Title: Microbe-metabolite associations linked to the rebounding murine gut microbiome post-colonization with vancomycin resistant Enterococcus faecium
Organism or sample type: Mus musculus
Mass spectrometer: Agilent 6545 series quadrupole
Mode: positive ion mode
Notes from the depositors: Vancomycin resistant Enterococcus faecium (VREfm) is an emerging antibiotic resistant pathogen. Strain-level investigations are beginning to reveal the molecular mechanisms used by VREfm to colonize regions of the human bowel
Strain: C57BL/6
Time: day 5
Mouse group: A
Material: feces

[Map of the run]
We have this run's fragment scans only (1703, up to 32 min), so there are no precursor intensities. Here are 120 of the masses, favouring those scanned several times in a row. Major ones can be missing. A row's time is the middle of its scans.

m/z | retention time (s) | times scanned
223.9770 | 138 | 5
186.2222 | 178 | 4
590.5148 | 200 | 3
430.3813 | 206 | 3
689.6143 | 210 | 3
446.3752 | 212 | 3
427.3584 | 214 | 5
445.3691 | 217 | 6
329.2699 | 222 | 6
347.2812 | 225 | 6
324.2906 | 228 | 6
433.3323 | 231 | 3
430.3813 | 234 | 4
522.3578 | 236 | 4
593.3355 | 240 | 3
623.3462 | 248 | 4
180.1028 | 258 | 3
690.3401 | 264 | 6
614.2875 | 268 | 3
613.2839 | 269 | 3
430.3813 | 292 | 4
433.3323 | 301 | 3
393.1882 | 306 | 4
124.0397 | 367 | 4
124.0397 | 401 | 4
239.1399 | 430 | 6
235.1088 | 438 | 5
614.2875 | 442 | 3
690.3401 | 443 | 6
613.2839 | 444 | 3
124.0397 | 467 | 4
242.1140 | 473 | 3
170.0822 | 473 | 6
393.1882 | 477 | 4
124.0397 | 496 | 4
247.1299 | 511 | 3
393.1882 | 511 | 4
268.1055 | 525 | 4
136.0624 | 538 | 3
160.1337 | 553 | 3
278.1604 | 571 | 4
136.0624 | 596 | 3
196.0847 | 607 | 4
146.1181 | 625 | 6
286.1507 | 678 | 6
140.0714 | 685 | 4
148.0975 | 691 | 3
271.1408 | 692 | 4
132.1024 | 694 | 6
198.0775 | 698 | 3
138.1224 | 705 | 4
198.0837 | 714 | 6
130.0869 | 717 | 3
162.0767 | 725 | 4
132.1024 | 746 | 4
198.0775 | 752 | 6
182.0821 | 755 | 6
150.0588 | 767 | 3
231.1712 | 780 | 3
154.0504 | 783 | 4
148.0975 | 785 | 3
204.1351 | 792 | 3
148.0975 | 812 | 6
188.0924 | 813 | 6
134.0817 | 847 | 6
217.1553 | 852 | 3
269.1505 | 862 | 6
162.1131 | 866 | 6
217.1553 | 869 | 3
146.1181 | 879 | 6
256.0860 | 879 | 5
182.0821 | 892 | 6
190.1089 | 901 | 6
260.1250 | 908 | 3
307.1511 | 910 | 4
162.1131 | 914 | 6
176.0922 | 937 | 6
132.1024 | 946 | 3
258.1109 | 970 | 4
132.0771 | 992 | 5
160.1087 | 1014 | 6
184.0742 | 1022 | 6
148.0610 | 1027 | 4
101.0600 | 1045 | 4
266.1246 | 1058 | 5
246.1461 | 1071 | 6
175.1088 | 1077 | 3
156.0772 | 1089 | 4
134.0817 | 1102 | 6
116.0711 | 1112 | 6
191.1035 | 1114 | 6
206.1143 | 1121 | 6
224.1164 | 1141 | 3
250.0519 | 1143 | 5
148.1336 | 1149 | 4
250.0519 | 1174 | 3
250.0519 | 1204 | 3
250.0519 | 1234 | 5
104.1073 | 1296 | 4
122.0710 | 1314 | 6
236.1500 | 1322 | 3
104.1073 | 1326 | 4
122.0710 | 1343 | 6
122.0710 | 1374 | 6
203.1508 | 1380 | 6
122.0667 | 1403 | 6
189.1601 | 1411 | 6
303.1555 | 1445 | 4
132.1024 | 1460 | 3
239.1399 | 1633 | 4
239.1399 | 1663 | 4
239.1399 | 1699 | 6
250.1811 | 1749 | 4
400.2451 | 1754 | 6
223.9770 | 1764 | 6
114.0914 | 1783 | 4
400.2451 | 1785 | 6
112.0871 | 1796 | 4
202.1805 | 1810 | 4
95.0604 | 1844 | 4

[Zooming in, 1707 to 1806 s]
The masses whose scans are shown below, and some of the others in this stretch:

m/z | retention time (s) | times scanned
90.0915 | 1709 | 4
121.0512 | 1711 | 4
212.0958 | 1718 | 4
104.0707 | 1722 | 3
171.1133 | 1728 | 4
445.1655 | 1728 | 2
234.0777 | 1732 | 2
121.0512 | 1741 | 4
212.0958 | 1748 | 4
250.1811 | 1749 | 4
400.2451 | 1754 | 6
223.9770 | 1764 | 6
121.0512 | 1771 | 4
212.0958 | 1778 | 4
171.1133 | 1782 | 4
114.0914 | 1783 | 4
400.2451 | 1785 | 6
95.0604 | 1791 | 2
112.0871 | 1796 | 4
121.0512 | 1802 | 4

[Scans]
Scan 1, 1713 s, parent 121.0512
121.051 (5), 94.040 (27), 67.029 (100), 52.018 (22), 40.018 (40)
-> [M+H]+, C5H4N4, c1ncc2nc[nH]c2n1, Purine [level 2]. Belongs to Imidazopyrimidines.
Annotated peaks: 40.018: C2H2N+ (loss of C3H3N3) | 52.018: C3H2N+ (loss of C2H3N3) | 67.029: C3H3N2+ (loss of C2H2N2) | 94.040: C4H4N3+ (loss of HCN) | 121.051: precursor

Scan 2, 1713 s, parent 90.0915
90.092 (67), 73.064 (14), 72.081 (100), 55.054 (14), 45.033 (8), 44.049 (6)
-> Composition C4H12NO+; not identified further. Likely class: Organonitrogen compounds. Possibly formed in the source.
Annotated peaks: 44.049: C2H6N+ (loss of C2H6O) | 45.033: C2H5O+ (loss of C2H7N) | 55.054: C4H7+ (loss of H2O + NH3) | 72.081: C4H10N+ (loss of H2O) | 73.064: C4H9O+ (loss of NH3) | 90.092: precursor

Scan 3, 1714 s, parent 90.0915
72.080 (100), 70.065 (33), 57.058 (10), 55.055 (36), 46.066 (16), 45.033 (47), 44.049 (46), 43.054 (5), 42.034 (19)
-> Composition C4H12NO+; not identified further. Possibly formed in the source.
Annotated peaks: 42.034: C2H4N+ | 43.054: C3H7+ (loss of CH5NO) | 44.049: C2H6N+ (loss of C2H6O) | 45.033: C2H5O+ (loss of C2H7N) | 46.066: C2H8N+ (loss of C2H4O) | 55.055: C4H7+ (loss of H2O + NH3) | 72.080: C4H10N+ (loss of H2O)

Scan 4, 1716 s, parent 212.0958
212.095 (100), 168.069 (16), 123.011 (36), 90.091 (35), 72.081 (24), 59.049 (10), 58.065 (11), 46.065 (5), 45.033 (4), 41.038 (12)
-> Composition C7H18NO4S+; not identified further. Likely class: Organic sulfonic acids and derivatives.
Annotated peaks: 41.038: C3H5+ | 45.033: C2H5O+ (loss of C5H13NO3S) | 46.065: C2H8N+ (loss of C5H10O4S) | 58.065: C3H8N+ (loss of C4H10O4S) | 59.049: C3H7O+ (loss of C4H11NO3S) | 72.081: C4H10N+ (loss of C3H8O4S) | 90.091: C4H12NO+ (loss of C3H6O3S) | 123.011: C3H7O3S+ (loss of C4H11NO) | 168.069: C5H14NO3S+ (loss of C2H4O) | 212.095: precursor

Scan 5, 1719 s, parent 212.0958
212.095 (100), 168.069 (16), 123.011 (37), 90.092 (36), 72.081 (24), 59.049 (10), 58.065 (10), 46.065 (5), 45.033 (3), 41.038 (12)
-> Composition C7H18NO4S+; not identified further.
Annotated peaks: 41.038: C3H5+ | 45.033: C2H5O+ (loss of C5H13NO3S) | 46.065: C2H8N+ (loss of C5H10O4S) | 58.065: C3H8N+ (loss of C4H10O4S) | 59.049: C3H7O+ (loss of C4H11NO3S) | 72.081: C4H10N+ (loss of C3H8O4S) | 90.092: C4H12NO+ (loss of C3H6O3S) | 123.011: C3H7O3S+ (loss of C4H11NO) | 168.069: C5H14NO3S+ (loss of C2H4O) | 212.095: precursor

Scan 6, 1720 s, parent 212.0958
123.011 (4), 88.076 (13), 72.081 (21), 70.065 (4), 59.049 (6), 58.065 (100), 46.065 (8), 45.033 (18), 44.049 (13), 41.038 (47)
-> Composition C7H18NO4S+; not identified further. Likely class: Organic sulfonic acids and derivatives.
Annotated peaks: 41.038: C3H5+ | 44.049: C2H6N+ (loss of C5H12O4S) | 45.033: C2H5O+ (loss of C5H13NO3S) | 46.065: C2H8N+ (loss of C5H10O4S) | 58.065: C3H8N+ (loss of C4H10O4S) | 59.049: C3H7O+ (loss of C4H11NO3S) | 70.065: C4H8N+ | 72.081: C4H10N+ (loss of C3H8O4S) | 88.076: C4H10NO+ (loss of C3H8O3S) | 123.011: C3H7O3S+ (loss of C4H11NO)

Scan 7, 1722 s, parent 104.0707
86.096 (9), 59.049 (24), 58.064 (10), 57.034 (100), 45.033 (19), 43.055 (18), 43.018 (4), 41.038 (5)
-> Composition C4H10NO2+; not identified further. Likely class: Carboxylic acids and derivatives.
Annotated peaks: 41.038: C3H5+ (loss of CH5NO2) | 43.018: C2H3O+ (loss of C2H7NO) | 45.033: C2H5O+ (loss of C2H5NO) | 57.034: C3H5O+ (loss of CH5NO) | 59.049: C3H7O+ (loss of CH3NO)

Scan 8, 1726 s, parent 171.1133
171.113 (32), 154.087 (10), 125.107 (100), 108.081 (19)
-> Likely formula C8H14N2O2 ([M+H]+, ion C8H15N2O2+). Likely class: Carboxylic acids and derivatives.
Annotated peaks: 108.081: C7H10N+ (loss of CH5NO2) | 125.107: C7H13N2+ (loss of CH2O2) | 154.087: C8H12NO2+ (loss of NH3) | 171.113: precursor

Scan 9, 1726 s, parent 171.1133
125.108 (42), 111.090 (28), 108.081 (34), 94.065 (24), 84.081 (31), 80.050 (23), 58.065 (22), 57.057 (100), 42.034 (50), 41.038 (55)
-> Likely formula C8H14N2O2 ([M+H]+, ion C8H15N2O2+).
Annotated peaks: 41.038: C3H5+ (loss of C5H10N2O2) | 42.034: C2H4N+ (loss of C6H11NO2) | 58.065: C3H8N+ (loss of C5H7NO2) | 80.050: C5H6N+ (loss of C3H9NO2) | 84.081: C5H10N+ (loss of C3H5NO2) | 94.065: C6H8N+ (loss of C2H7NO2) | 108.081: C7H10N+ (loss of CH5NO2) | 125.108: C7H13N2+ (loss of CH2O2)

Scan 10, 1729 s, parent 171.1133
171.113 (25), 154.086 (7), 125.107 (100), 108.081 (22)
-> Likely formula C8H14N2O2 ([M+H]+, ion C8H15N2O2+). Likely class: Carboxylic acids and derivatives.
Annotated peaks: 108.081: C7H10N+ (loss of CH5NO2) | 125.107: C7H13N2+ (loss of CH2O2) | 154.086: C8H12NO2+ (loss of NH3) | 171.113: precursor

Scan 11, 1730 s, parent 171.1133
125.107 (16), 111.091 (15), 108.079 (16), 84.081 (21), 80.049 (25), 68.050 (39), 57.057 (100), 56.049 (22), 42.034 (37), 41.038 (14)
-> Composition C8H15N2O2+; not identified further.
Annotated peaks: 41.038: C3H5+ (loss of C5H10N2O2) | 42.034: C2H4N+ (loss of C6H11NO2) | 56.049: C3H6N+ (loss of C5H9NO2) | 68.050: C4H6N+ (loss of C4H9NO2) | 80.049: C5H6N+ (loss of C3H9NO2) | 84.081: C5H10N+ (loss of C3H5NO2) | 111.091: C6H11N2+ (loss of C2H4O2) | 125.107: C7H13N2+ (loss of CH2O2)

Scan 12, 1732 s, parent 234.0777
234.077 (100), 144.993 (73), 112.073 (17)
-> Likely formula C7H17NO4S ([M+Na]+, ion C7H17NNaO4S+). Likely class: Organic sulfonic acids and derivatives.
Structure candidates for C7H17NO4S [M+Na]+, most likely first: C[N+](C)(CCO)CCCS(=O)(=O)[O-], p=0.33 | other, p=0.67
Annotated peaks: 112.073: C4H11NNaO+ (loss of C3H6O3S) | 144.993: C3H6NaO3S+ (loss of C4H11NO) | 234.077: precursor

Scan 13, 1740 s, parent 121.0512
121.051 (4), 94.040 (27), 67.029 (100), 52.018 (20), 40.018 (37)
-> Putatively Purine (C5H4N4, [M+H]+): c1ncc2nc[nH]c2n1.
Annotated peaks: 40.018: C2H2N+ (loss of C3H3N3) | 52.018: C3H2N+ (loss of C2H3N3) | 67.029: C3H3N2+ (loss of C2H2N2) | 94.040: C4H4N3+ (loss of HCN) | 121.051: precursor

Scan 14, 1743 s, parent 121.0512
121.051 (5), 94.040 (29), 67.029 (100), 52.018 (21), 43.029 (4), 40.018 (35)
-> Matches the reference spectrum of Purine. Formula C5H4N4, ion [M+H]+, structure c1ncc2nc[nH]c2n1.
Annotated peaks: 40.018: C2H2N+ (loss of C3H3N3) | 52.018: C3H2N+ (loss of C2H3N3) | 67.029: C3H3N2+ (loss of C2H2N2) | 94.040: C4H4N3+ (loss of HCN) | 121.051: precursor

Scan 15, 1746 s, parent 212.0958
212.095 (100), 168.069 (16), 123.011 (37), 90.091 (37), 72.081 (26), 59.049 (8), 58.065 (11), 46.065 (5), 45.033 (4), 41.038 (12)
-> Composition C7H18NO4S+; not identified further. Likely class: Organic sulfonic acids and derivatives.
Annotated peaks: 41.038: C3H5+ | 45.033: C2H5O+ (loss of C5H13NO3S) | 46.065: C2H8N+ (loss of C5H10O4S) | 58.065: C3H8N+ (loss of C4H10O4S) | 59.049: C3H7O+ (loss of C4H11NO3S) | 72.081: C4H10N+ (loss of C3H8O4S) | 90.091: C4H12NO+ (loss of C3H6O3S) | 123.011: C3H7O3S+ (loss of C4H11NO) | 168.069: C5H14NO3S+ (loss of C2H4O) | 212.095: precursor

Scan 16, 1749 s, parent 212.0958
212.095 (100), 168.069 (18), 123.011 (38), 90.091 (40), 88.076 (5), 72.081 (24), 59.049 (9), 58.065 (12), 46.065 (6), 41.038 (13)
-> Composition C7H18NO4S+; not identified further. Likely class: Organic sulfonic acids and derivatives.
Annotated peaks: 41.038: C3H5+ | 46.065: C2H8N+ (loss of C5H10O4S) | 58.065: C3H8N+ (loss of C4H10O4S) | 59.049: C3H7O+ (loss of C4H11NO3S) | 72.081: C4H10N+ (loss of C3H8O4S) | 88.076: C4H10NO+ (loss of C3H8O3S) | 90.091: C4H12NO+ (loss of C3H6O3S) | 123.011: C3H7O3S+ (loss of C4H11NO) | 168.069: C5H14NO3S+ (loss of C2H4O) | 212.095: precursor

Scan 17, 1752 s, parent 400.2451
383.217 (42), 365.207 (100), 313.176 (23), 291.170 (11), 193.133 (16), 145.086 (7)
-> Likely formula C19H30N2O6 ([M+NH4]+, ion C19H34N3O6+).
Annotated peaks: 145.086: C7H13O3+ | 193.133: C11H17N2O+ | 291.170: C16H23N2O3+ | 313.176: C15H25N2O5+ (loss of C4H9NO) | 365.207: C19H29N2O5+ (loss of H2O + NH3) | 383.217: C19H31N2O6+ (loss of NH3)

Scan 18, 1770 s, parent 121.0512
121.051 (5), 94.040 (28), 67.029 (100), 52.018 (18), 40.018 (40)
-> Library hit: Purine; C5H4N4; [M+H]+; n1c[nH]c2ncncc12.
Annotated peaks: 40.018: C2H2N+ (loss of C3H3N3) | 52.018: C3H2N+ (loss of C2H3N3) | 67.029: C3H3N2+ (loss of C2H2N2) | 94.040: C4H4N3+ (loss of HCN) | 121.051: precursor

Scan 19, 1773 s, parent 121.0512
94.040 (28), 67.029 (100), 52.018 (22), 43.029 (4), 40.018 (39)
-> Putatively Purine (C5H4N4, [M+H]+): c1ncc2nc[nH]c2n1.
Annotated peaks: 40.018: C2H2N+ (loss of C3H3N3) | 52.018: C3H2N+ (loss of C2H3N3) | 67.029: C3H3N2+ (loss of C2H2N2) | 94.040: C4H4N3+ (loss of HCN)

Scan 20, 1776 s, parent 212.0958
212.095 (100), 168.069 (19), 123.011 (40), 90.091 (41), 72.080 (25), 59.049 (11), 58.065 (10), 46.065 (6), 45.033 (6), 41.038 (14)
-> Composition C7H18NO4S+; not identified further. Likely class: Organic sulfonic acids and derivatives.
Annotated peaks: 41.038: C3H5+ | 45.033: C2H5O+ (loss of C5H13NO3S) | 46.065: C2H8N+ (loss of C5H10O4S) | 58.065: C3H8N+ (loss of C4H10O4S) | 59.049: C3H7O+ (loss of C4H11NO3S) | 72.080: C4H10N+ (loss of C3H8O4S) | 90.091: C4H12NO+ (loss of C3H6O3S) | 123.011: C3H7O3S+ (loss of C4H11NO) | 168.069: C5H14NO3S+ (loss of C2H4O) | 212.095: precursor

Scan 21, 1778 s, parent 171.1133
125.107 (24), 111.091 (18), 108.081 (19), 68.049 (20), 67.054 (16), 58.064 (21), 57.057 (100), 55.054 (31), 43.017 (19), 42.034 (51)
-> Likely formula C8H14N2O2 ([M+H]+, ion C8H15N2O2+).
Annotated peaks: 42.034: C2H4N+ (loss of C6H11NO2) | 43.017: C2H3O+ (loss of C6H12N2O) | 55.054: C4H7+ (loss of C4H8N2O2) | 58.064: C3H8N+ (loss of C5H7NO2) | 67.054: C5H7+ (loss of C3H8N2O2) | 68.049: C4H6N+ (loss of C4H9NO2) | 108.081: C7H10N+ (loss of CH5NO2) | 111.091: C6H11N2+ (loss of C2H4O2) | 125.107: C7H13N2+ (loss of CH2O2)

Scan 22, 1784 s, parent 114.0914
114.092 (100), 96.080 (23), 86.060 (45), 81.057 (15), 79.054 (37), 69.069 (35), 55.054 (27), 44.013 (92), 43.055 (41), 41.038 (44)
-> C6H11NO, seen as [M+H]+. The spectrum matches Caprolactam, C1(=O)CCCCCN1 (MSI level 2). Could also be Cyclohexanone oxime (ON=C1CCCCC1). (Organoheterocyclic compounds > Lactams).
Annotated peaks: 41.038: C3H5+ (loss of C3H7NO) | 43.055: C3H7+ (loss of C3H5NO) | 44.013: CH2NO+ (loss of C5H10) | 55.054: C4H7+ (loss of C2H5NO) | 69.069: C5H9+ (loss of CH3NO) | 79.054: C6H7+ (loss of H2O + NH3) | 96.080: C6H10N+ (loss of H2O) | 114.092: precursor

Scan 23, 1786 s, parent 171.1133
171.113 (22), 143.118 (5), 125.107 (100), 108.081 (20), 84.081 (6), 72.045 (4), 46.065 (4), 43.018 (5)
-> Likely formula C8H14N2O2 ([M+H]+, ion C8H15N2O2+). Likely class: Carboxylic acids and derivatives.
Annotated peaks: 43.018: C2H3O+ (loss of C6H12N2O) | 46.065: C2H8N+ (loss of C6H7NO2) | 72.045: C3H6NO+ (loss of C5H9NO) | 84.081: C5H10N+ (loss of C3H5NO2) | 108.081: C7H10N+ (loss of CH5NO2) | 125.107: C7H13N2+ (loss of CH2O2) | 143.118: C7H15N2O+ (loss of CO) | 171.113: precursor

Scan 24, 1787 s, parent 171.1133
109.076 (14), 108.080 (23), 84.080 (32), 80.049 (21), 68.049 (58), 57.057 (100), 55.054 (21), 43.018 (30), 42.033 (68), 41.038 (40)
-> Composition C8H15N2O2+; not identified further.
Annotated peaks: 41.038: C3H5+ (loss of C5H10N2O2) | 42.033: C2H4N+ (loss of C6H11NO2) | 43.018: C2H3O+ (loss of C6H12N2O) | 55.054: C4H7+ (loss of C4H8N2O2) | 68.049: C4H6N+ (loss of C4H9NO2) | 80.049: C5H6N+ (loss of C3H9NO2) | 84.080: C5H10N+ (loss of C3H5NO2) | 108.080: C7H10N+ (loss of CH5NO2) | 109.076: C6H9N2+ (loss of C2H6O2)

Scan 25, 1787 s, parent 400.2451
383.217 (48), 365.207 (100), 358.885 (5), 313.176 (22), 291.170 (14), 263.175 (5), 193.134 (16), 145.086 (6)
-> Likely formula C19H30N2O6 ([M+NH4]+, ion C19H34N3O6+).
Annotated peaks: 145.086: C7H13O3+ | 193.134: C11H17N2O+ | 263.175: C15H23N2O2+ (loss of C4H11NO4) | 291.170: C16H23N2O3+ | 365.207: C19H29N2O5+ (loss of H2O + NH3) | 383.217: C19H31N2O6+ (loss of NH3)

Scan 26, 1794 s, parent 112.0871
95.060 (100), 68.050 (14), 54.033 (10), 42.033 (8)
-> [M+H]+ of Histamine (C5H9N3); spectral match. NCCc1c[nH]cn1 Stereochemistry is not determined.
Annotated peaks: 42.033: C2H4N+ (loss of C3H6N2) | 54.033: C3H4N+ (loss of C2H6N2) | 68.050: C4H6N+ (loss of CH4N2) | 95.060: C5H7N2+ (loss of NH3)

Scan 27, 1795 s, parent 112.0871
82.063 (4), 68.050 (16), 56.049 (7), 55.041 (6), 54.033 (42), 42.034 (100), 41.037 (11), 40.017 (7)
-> Likely formula C5H9N3 ([M+H]+, ion C5H10N3+).
Annotated peaks: 40.017: C2H2N+ (loss of C3H8N2) | 42.034: C2H4N+ (loss of C3H6N2) | 54.033: C3H4N+ (loss of C2H6N2) | 56.049: C3H6N+ (loss of C2H4N2) | 68.050: C4H6N+ (loss of CH4N2)

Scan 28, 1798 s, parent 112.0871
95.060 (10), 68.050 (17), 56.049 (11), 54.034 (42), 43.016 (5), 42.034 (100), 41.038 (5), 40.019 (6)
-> Likely formula C5H9N3 ([M+H]+, ion C5H10N3+).
Annotated peaks: 40.019: C2H2N+ (loss of C3H8N2) | 41.038: C3H5+ (loss of C2H5N3) | 42.034: C2H4N+ (loss of C3H6N2) | 54.034: C3H4N+ (loss of C2H6N2) | 56.049: C3H6N+ (loss of C2H4N2) | 68.050: C4H6N+ (loss of CH4N2) | 95.060: C5H7N2+ (loss of NH3)

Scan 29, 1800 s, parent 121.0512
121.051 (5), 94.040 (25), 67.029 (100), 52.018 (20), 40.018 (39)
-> [M+H]+, C5H4N4, c1nc2cncnc2[nH]1, Purine [level 2]. Class: Organoheterocyclic compounds / Imidazopyrimidines.
Annotated peaks: 40.018: C2H2N+ (loss of C3H3N3) | 52.018: C3H2N+ (loss of C2H3N3) | 67.029: C3H3N2+ (loss of C2H2N2) | 94.040: C4H4N3+ (loss of HCN) | 121.051: precursor

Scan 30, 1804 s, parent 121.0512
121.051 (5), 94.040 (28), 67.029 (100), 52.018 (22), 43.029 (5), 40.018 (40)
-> Putatively Purine (C5H4N4, [M+H]+): c1ncc2nc[nH]c2n1. Belongs to Organoheterocyclic compounds > Imidazopyrimidines.
Annotated peaks: 40.018: C2H2N+ (loss of C3H3N3) | 52.018: C3H2N+ (loss of C2H3N3) | 67.029: C3H3N2+ (loss of C2H2N2) | 94.040: C4H4N3+ (loss of HCN) | 121.051: precursor

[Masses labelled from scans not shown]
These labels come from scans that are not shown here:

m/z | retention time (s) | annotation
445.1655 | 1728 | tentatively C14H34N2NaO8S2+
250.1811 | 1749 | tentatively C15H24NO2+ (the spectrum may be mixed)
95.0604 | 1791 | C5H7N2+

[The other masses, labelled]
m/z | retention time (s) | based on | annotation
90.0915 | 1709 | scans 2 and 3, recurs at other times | C4H12NO+ (perhaps background, or a peak's tail)
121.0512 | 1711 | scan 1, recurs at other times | putatively Purine, C5H4N4 [M+H]+ (perhaps background, or a peak's tail)
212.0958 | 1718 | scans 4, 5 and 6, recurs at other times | C7H18NO4S+ (perhaps background, or a peak's tail)
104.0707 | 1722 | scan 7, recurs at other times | C4H10NO2+ (perhaps background, or a peak's tail)
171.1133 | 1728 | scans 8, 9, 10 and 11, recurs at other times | probably C8H14N2O2 [M+H]+ (perhaps background, or a peak's tail)
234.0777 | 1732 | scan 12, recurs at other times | probably C7H17NO4S [M+Na]+ (perhaps background, or a peak's tail)
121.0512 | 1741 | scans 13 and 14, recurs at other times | putatively Purine, C5H4N4 [M+H]+ (perhaps background, or a peak's tail)
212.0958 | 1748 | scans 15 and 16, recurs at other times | C7H18NO4S+ (perhaps background, or a peak's tail)
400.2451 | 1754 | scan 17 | probably C19H30N2O6 [M+NH4]+
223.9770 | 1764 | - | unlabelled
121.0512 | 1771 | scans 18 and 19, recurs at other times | putatively Purine, C5H4N4 [M+H]+ (perhaps background, or a peak's tail)
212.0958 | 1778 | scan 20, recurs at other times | C7H18NO4S+ (perhaps background, or a peak's tail)
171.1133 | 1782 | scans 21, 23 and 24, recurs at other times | probably C8H14N2O2 [M+H]+ (perhaps background, or a peak's tail)
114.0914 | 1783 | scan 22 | putatively Caprolactam or an isomer, C6H11NO [M+H]+, usually a lab contaminant
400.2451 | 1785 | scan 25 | probably C19H30N2O6 [M+NH4]+
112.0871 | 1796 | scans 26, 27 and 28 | putatively Histamine, C5H9N3 [M+H]+
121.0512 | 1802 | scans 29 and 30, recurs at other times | putatively Purine, C5H4N4 [M+H]+ (perhaps background, or a peak's tail)